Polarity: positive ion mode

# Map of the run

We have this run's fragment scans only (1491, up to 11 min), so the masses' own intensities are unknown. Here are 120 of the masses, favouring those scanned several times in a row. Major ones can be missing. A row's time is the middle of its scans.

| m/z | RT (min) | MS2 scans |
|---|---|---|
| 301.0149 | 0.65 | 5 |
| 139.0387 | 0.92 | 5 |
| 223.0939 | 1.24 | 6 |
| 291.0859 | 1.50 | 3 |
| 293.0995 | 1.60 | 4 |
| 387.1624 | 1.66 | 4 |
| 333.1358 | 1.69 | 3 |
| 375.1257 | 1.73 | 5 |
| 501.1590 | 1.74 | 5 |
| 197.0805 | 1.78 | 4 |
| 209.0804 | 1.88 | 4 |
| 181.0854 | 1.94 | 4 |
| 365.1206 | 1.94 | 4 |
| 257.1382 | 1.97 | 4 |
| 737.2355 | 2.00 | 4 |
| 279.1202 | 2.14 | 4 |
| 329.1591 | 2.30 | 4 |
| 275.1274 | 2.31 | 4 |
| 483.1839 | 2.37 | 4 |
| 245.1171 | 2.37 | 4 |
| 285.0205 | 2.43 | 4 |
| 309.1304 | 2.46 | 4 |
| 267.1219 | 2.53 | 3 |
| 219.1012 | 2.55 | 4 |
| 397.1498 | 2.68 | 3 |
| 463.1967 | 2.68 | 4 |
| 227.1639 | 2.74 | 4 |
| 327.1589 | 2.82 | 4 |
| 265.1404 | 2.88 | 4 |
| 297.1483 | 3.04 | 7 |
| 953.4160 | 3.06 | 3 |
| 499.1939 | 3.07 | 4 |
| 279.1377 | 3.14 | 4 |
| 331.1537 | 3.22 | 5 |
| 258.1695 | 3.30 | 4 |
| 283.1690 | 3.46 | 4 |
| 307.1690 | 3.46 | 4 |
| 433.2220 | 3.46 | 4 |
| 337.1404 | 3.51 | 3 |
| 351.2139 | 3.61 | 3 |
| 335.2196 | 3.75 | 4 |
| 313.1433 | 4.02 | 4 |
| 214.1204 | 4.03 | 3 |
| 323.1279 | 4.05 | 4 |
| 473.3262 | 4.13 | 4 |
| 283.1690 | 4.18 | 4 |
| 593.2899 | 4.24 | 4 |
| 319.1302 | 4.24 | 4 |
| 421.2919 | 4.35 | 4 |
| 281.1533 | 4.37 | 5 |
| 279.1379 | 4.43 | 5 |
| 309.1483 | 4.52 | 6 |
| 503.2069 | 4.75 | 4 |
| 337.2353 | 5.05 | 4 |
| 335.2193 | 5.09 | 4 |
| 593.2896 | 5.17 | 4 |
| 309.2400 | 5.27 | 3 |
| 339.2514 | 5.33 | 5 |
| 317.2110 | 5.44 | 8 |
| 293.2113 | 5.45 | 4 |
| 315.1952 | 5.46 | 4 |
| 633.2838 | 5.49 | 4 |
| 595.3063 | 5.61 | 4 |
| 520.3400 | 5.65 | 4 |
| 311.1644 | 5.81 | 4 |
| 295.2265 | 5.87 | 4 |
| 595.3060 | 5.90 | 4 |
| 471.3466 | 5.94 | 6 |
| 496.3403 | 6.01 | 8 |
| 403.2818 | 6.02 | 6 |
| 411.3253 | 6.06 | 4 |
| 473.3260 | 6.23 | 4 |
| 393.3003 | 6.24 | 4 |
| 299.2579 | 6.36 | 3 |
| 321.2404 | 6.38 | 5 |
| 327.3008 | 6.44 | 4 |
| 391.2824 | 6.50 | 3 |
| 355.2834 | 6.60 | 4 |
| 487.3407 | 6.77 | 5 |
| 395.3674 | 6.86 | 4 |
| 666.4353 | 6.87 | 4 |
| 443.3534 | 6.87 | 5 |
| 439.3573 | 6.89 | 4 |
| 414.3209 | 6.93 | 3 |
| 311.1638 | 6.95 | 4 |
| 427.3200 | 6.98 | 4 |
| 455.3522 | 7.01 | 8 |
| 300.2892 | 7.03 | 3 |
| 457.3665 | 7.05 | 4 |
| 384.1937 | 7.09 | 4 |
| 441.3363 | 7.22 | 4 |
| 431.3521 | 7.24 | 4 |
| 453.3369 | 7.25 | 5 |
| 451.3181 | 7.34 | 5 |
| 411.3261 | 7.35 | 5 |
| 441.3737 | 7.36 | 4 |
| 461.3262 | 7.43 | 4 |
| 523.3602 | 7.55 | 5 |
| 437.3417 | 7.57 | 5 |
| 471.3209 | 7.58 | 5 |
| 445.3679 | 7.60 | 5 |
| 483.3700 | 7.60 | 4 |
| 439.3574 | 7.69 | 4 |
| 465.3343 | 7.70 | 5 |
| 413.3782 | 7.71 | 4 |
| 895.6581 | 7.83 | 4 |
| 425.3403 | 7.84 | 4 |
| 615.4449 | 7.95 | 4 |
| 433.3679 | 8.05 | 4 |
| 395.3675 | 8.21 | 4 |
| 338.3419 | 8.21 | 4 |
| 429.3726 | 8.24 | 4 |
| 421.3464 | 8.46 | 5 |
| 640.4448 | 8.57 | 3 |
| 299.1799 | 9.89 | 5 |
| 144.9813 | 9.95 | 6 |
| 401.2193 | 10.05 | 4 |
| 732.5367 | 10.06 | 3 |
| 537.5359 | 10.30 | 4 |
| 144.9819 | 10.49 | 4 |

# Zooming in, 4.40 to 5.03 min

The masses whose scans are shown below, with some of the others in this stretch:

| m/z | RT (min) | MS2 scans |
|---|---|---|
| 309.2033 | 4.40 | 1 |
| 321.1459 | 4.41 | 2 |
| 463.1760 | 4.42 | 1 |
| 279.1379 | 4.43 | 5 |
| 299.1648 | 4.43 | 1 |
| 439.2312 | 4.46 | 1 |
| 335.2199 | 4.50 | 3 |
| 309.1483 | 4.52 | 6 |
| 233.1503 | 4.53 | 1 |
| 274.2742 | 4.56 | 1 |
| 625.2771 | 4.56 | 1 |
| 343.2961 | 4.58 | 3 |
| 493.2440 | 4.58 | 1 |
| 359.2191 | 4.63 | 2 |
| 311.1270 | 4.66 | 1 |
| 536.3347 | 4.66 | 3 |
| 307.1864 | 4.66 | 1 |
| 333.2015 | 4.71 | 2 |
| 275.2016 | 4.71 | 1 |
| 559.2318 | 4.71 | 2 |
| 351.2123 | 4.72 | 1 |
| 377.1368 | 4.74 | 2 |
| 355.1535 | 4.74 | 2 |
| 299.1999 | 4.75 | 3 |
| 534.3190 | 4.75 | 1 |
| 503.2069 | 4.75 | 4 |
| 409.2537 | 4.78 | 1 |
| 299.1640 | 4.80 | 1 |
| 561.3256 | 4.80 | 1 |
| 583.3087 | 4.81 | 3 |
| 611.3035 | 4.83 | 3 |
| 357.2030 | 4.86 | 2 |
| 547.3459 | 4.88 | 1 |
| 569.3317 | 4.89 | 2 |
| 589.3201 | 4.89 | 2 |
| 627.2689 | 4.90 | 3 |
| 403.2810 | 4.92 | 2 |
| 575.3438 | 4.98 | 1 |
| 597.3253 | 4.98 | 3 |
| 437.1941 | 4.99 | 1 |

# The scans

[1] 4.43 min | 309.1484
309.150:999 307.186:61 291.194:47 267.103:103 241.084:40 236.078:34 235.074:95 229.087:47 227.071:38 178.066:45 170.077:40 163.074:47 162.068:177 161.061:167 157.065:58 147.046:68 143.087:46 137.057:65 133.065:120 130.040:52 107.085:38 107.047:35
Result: By mass alone: 107.085 C8H11+.

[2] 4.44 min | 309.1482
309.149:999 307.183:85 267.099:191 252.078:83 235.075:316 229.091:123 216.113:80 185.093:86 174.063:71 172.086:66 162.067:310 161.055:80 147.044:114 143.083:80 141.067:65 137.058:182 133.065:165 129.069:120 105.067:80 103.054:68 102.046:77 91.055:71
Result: Ion formula C20H21O3+; adduct and structure open.

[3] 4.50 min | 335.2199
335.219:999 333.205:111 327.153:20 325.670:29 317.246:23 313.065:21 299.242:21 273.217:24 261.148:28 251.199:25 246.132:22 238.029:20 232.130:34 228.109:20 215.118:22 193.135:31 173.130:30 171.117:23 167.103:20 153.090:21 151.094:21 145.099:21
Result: Losses from the precursor: HCl to 299.242. By mass alone: 171.117 C13H15+.

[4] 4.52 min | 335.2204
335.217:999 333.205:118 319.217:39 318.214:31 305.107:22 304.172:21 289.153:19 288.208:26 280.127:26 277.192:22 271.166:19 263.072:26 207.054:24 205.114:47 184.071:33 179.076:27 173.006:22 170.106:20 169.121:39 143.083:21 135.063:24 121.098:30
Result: Ion formula probably C18H32NaO4+. A better scan would help confirm this.

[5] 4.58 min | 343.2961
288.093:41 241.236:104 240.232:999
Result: Ion formula C19H39N2O3+; adduct and structure open. Class: Carboxylic acids and derivatives. A better scan would help confirm this.
Peak formulas, by exact mass: m/z 240.232 C15H30NO+ loss of C4H9NO2

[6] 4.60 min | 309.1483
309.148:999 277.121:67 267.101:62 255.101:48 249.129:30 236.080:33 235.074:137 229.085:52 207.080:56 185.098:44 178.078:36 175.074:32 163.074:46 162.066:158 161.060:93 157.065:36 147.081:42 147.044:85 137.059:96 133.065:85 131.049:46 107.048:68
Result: Ion formula C20H21O3+; adduct and structure open.
Peak formulas, by exact mass: m/z 107.048 C7H7O+; m/z 131.049 C9H7O+ loss of C11H14O2; m/z 133.065 C9H9O+ loss of C11H12O2; m/z 137.059 C8H9O2+ loss of C12H12O; m/z 147.044 C9H7O2+ loss of C11H14O; m/z 147.081 C10H11O+ loss of C10H10O2; m/z 157.065 C11H9O+ loss of C9H12O2; m/z 161.060 C10H9O2+ loss of C10H12O; m/z 162.066 C10H10O2+•; m/z 163.074 C10H11O2+ loss of C10H10O; m/z 178.078 C14H10+•; m/z 207.080 C15H11O+ loss of C5H10O2; m/z 229.085 C14H13O3+ loss of C6H8; m/z 235.074 C16H11O2+ loss of C4H10O; m/z 255.101 C16H15O3+ loss of C4H6; m/z 267.101 C17H15O3+ loss of C3H6; m/z 277.121 C19H17O2+ loss of CH4O; m/z 309.148 C20H21O3+ precursor

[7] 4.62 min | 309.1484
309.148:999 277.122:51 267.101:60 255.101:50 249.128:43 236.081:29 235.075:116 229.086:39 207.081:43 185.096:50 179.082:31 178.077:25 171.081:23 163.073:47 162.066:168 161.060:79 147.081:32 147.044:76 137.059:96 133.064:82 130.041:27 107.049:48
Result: Ion formula probably C20H21O3+.
Peak formulas, by exact mass: m/z 107.049 C7H7O+; m/z 130.041 C9H6O+•; m/z 133.064 C9H9O+ loss of C11H12O2; m/z 137.059 C8H9O2+ loss of C12H12O; m/z 147.044 C9H7O2+ loss of C11H14O; m/z 147.081 C10H11O+ loss of C10H10O2; m/z 161.060 C10H9O2+ loss of C10H12O; m/z 162.066 C10H10O2+•; m/z 178.077 C14H10+•; m/z 185.096 C13H13O+ loss of C7H8O2; m/z 207.081 C15H11O+ loss of C5H10O2; m/z 229.086 C14H13O3+ loss of C6H8; m/z 235.075 C16H11O2+ loss of C4H10O; m/z 255.101 C16H15O3+ loss of C4H6; m/z 267.101 C17H15O3+ loss of C3H6; m/z 277.122 C19H17O2+ loss of CH4O; m/z 309.148 C20H21O3+ precursor

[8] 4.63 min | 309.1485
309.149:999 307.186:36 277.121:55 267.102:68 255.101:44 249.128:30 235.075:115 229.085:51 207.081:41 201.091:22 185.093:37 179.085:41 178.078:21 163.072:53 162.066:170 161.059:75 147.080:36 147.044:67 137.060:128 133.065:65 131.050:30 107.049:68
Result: Ion formula probably C20H21O3+.
Peak formulas, by exact mass: m/z 107.049 C7H7O+; m/z 131.050 C9H7O+ loss of C11H14O2; m/z 133.065 C9H9O+ loss of C11H12O2; m/z 137.060 C8H9O2+ loss of C12H12O; m/z 147.044 C9H7O2+ loss of C11H14O; m/z 147.080 C10H11O+ loss of C10H10O2; m/z 161.059 C10H9O2+ loss of C10H12O; m/z 178.078 C14H10+•; m/z 179.085 C14H11+ loss of C6H10O3; m/z 201.091 C13H13O2+ loss of C7H8O; m/z 207.081 C15H11O+ loss of C5H10O2; m/z 229.085 C14H13O3+ loss of C6H8; m/z 235.075 C16H11O2+ loss of C4H10O; m/z 249.128 C18H17O+ loss of C2H4O2; m/z 255.101 C16H15O3+ loss of C4H6; m/z 267.102 C17H15O3+ loss of C3H6; m/z 277.121 C19H17O2+ loss of CH4O; m/z 309.149 C20H21O3+ precursor

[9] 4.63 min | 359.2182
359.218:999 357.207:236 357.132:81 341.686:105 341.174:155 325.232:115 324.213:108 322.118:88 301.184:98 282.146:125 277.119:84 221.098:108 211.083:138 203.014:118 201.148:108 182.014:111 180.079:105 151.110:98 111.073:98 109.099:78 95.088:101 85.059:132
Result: Ion formula probably C20H32NaO4+. A better scan would help confirm this.

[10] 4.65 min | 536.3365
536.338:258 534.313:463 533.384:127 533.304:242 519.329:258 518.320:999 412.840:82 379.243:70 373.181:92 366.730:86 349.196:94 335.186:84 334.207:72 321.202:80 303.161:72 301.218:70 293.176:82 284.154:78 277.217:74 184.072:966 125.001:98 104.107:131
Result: Ion formula probably C26H51NO8P+. A better scan would help confirm this.

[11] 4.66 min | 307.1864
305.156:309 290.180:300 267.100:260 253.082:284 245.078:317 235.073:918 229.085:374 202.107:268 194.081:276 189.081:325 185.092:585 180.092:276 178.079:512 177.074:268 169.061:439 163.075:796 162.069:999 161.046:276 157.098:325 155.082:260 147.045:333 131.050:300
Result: Unknown.

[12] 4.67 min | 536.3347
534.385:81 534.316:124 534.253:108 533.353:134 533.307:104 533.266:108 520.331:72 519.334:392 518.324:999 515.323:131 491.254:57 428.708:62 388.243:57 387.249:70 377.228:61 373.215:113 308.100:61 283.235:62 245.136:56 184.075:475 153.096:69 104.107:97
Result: A weak lead: PC 18:1, C26H50NO8P, [M+H]+. A better scan would help confirm this.
Peak formulas, by exact mass: m/z 104.107 C5H14NO+; m/z 184.075 C12H10NO+; m/z 387.249 C17H40O7P+ loss of C9H11NO; m/z 518.324 C26H49NO7P+ loss of H2O

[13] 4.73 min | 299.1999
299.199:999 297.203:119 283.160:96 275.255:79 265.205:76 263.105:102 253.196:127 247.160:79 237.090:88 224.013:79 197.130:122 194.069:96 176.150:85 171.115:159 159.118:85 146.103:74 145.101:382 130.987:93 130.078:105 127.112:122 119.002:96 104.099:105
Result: Ion formula probably C20H27O2+.

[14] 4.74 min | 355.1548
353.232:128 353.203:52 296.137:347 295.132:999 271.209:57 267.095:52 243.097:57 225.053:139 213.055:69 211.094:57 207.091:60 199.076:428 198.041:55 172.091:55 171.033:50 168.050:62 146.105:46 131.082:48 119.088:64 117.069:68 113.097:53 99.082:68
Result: Ion formula probably C21H23O5+.
Peak formulas, by exact mass: m/z 113.097 C7H13O+; m/z 117.069 C9H9+; m/z 199.076 C13H11O2+ loss of C8H12O3; m/z 295.132 C19H19O3+ loss of C2H4O2

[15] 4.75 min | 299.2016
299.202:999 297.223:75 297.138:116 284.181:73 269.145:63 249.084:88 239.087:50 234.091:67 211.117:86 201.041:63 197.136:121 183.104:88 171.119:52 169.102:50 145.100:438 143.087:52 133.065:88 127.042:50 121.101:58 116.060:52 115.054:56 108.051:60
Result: Ion formula probably C20H27O2+. A better scan would help confirm this.

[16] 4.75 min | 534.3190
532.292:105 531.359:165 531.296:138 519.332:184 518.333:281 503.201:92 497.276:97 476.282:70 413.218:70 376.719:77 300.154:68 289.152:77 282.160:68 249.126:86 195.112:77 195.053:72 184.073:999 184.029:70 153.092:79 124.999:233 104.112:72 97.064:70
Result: Ion formula probably C26H49NO8P+. Class: Glycerophospholipids.
Peak formulas, by exact mass: m/z 97.064 C6H9O+; m/z 124.999 C2H6O4P+; m/z 153.092 C9H13O2+; m/z 184.073 C5H15NO4P+; m/z 249.126 C18H17O+

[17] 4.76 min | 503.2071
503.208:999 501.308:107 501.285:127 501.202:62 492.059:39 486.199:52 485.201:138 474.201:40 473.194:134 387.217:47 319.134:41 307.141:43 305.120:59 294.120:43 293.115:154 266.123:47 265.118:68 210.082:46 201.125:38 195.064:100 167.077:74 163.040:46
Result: Losses from the precursor: CH2O to 473.194.

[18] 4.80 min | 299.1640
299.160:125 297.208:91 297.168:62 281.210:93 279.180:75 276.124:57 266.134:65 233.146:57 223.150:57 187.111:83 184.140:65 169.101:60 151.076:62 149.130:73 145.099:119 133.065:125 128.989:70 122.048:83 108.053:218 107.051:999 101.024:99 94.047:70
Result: Likely formula C19H22O3 ([M+H]+, ion C19H23O3+).

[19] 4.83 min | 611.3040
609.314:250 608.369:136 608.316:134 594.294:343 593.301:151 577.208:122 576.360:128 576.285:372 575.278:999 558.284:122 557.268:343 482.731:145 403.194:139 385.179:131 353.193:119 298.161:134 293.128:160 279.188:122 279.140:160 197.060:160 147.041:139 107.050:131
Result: Ion formula probably C29H48NaO12+. A better scan would help confirm this.

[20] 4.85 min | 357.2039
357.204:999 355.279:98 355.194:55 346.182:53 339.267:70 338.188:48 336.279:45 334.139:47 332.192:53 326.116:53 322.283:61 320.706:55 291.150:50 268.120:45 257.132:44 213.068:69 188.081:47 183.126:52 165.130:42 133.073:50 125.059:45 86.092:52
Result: Ion formula probably C20H30NaO4+. A better scan would help confirm this.

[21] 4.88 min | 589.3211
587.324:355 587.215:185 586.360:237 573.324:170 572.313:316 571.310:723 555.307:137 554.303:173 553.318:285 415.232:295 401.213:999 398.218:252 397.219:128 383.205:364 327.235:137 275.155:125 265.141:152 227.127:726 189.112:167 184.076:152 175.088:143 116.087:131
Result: Ion formula C29H49O12+; adduct and structure open. A better scan would help confirm this.

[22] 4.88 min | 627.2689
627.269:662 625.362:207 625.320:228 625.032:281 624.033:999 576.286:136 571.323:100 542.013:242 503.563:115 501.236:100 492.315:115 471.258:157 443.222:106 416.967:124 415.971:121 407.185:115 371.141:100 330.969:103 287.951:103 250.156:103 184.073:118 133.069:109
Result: Ion formula probably C36H39N2O8+. Another ion of the same compound would help confirm this. Some main peaks are unassigned, so the spectrum may be mixed.

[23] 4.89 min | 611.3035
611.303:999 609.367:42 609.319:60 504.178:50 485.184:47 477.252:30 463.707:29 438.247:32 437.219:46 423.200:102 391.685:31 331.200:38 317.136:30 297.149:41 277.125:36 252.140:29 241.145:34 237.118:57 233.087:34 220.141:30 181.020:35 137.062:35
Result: Ion formula C29H48NaO12+; adduct and structure open. A better scan would help confirm this.

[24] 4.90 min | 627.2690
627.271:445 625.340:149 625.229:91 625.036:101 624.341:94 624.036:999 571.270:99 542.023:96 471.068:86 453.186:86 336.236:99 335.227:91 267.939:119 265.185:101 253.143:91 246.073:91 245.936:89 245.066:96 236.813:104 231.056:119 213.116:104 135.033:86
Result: Ion formula probably C36H39N2O8+. Another ion of the same compound would help confirm this. Some main peaks are unassigned, so the spectrum may be mixed.

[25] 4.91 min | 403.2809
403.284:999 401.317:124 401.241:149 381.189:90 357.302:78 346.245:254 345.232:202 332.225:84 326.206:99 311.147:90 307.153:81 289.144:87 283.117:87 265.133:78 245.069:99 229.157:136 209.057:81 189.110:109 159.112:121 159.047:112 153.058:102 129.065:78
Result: By mass alone: 159.112 C7H15N2O2+.

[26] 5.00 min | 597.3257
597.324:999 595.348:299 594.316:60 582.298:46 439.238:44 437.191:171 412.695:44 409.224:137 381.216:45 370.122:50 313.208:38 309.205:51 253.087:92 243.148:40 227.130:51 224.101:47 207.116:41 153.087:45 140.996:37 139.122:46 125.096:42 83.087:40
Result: Ion formula C29H50NaO11+; adduct and structure open. A better scan would help confirm this.

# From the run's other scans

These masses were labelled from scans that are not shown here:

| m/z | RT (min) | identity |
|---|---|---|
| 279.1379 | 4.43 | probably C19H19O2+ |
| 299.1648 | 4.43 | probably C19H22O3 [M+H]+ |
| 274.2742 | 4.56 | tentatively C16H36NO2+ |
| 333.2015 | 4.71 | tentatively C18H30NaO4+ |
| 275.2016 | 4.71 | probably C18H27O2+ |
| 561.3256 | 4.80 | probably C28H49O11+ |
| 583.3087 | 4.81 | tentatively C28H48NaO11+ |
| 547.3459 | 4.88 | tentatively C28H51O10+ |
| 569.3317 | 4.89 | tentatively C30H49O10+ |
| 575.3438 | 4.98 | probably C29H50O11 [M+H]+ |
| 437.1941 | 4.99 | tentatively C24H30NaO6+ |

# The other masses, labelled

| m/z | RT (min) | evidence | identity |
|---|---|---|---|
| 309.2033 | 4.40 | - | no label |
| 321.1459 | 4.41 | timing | probably [M+Na]+ of the molecule that gives 299.1648 (C19H22O3) |
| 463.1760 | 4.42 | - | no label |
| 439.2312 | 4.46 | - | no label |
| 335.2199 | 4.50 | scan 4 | tentatively C18H32NaO4+ |
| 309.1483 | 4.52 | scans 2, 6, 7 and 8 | probably C20H21O3+ |
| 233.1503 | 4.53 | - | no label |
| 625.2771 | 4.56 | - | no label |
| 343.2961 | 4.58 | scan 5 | probably C19H39N2O3+ |
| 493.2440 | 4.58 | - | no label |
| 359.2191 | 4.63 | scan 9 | tentatively C20H32NaO4+ |
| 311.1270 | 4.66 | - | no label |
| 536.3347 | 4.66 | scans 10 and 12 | tentatively PC 18:1, C26H50NO8P [M+H]+ |
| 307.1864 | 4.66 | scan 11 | no label |
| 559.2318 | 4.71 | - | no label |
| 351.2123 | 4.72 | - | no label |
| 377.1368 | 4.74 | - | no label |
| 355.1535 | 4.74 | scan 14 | tentatively C21H23O5+ |
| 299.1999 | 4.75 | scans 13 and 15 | tentatively C20H27O2+ |
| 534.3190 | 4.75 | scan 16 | tentatively C26H49NO8P+ |
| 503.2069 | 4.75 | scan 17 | no label |
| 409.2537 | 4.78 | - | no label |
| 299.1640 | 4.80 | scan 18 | probably C19H22O3 [M+H]+ |
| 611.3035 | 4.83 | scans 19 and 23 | tentatively C29H48NaO12+ |
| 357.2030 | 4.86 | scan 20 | tentatively C20H30NaO4+ |
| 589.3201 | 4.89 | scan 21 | probably C29H49O12+ |
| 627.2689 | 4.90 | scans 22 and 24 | tentatively C36H39N2O8+ (the spectrum may be mixed) |
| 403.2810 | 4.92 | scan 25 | no label |
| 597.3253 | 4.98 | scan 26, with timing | probably [M+Na]+ of the molecule that gives 575.3438 (C29H50O11) |

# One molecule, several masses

- At 4.43 min, 2 masses probably come from one molecule, C19H22O3: 299.1648 [M+H]+ and 321.1459 [M+Na]+.
- At 4.98 min, 2 masses probably come from one molecule, C29H50O11: 575.3438 [M+H]+ and 597.3253 [M+Na]+.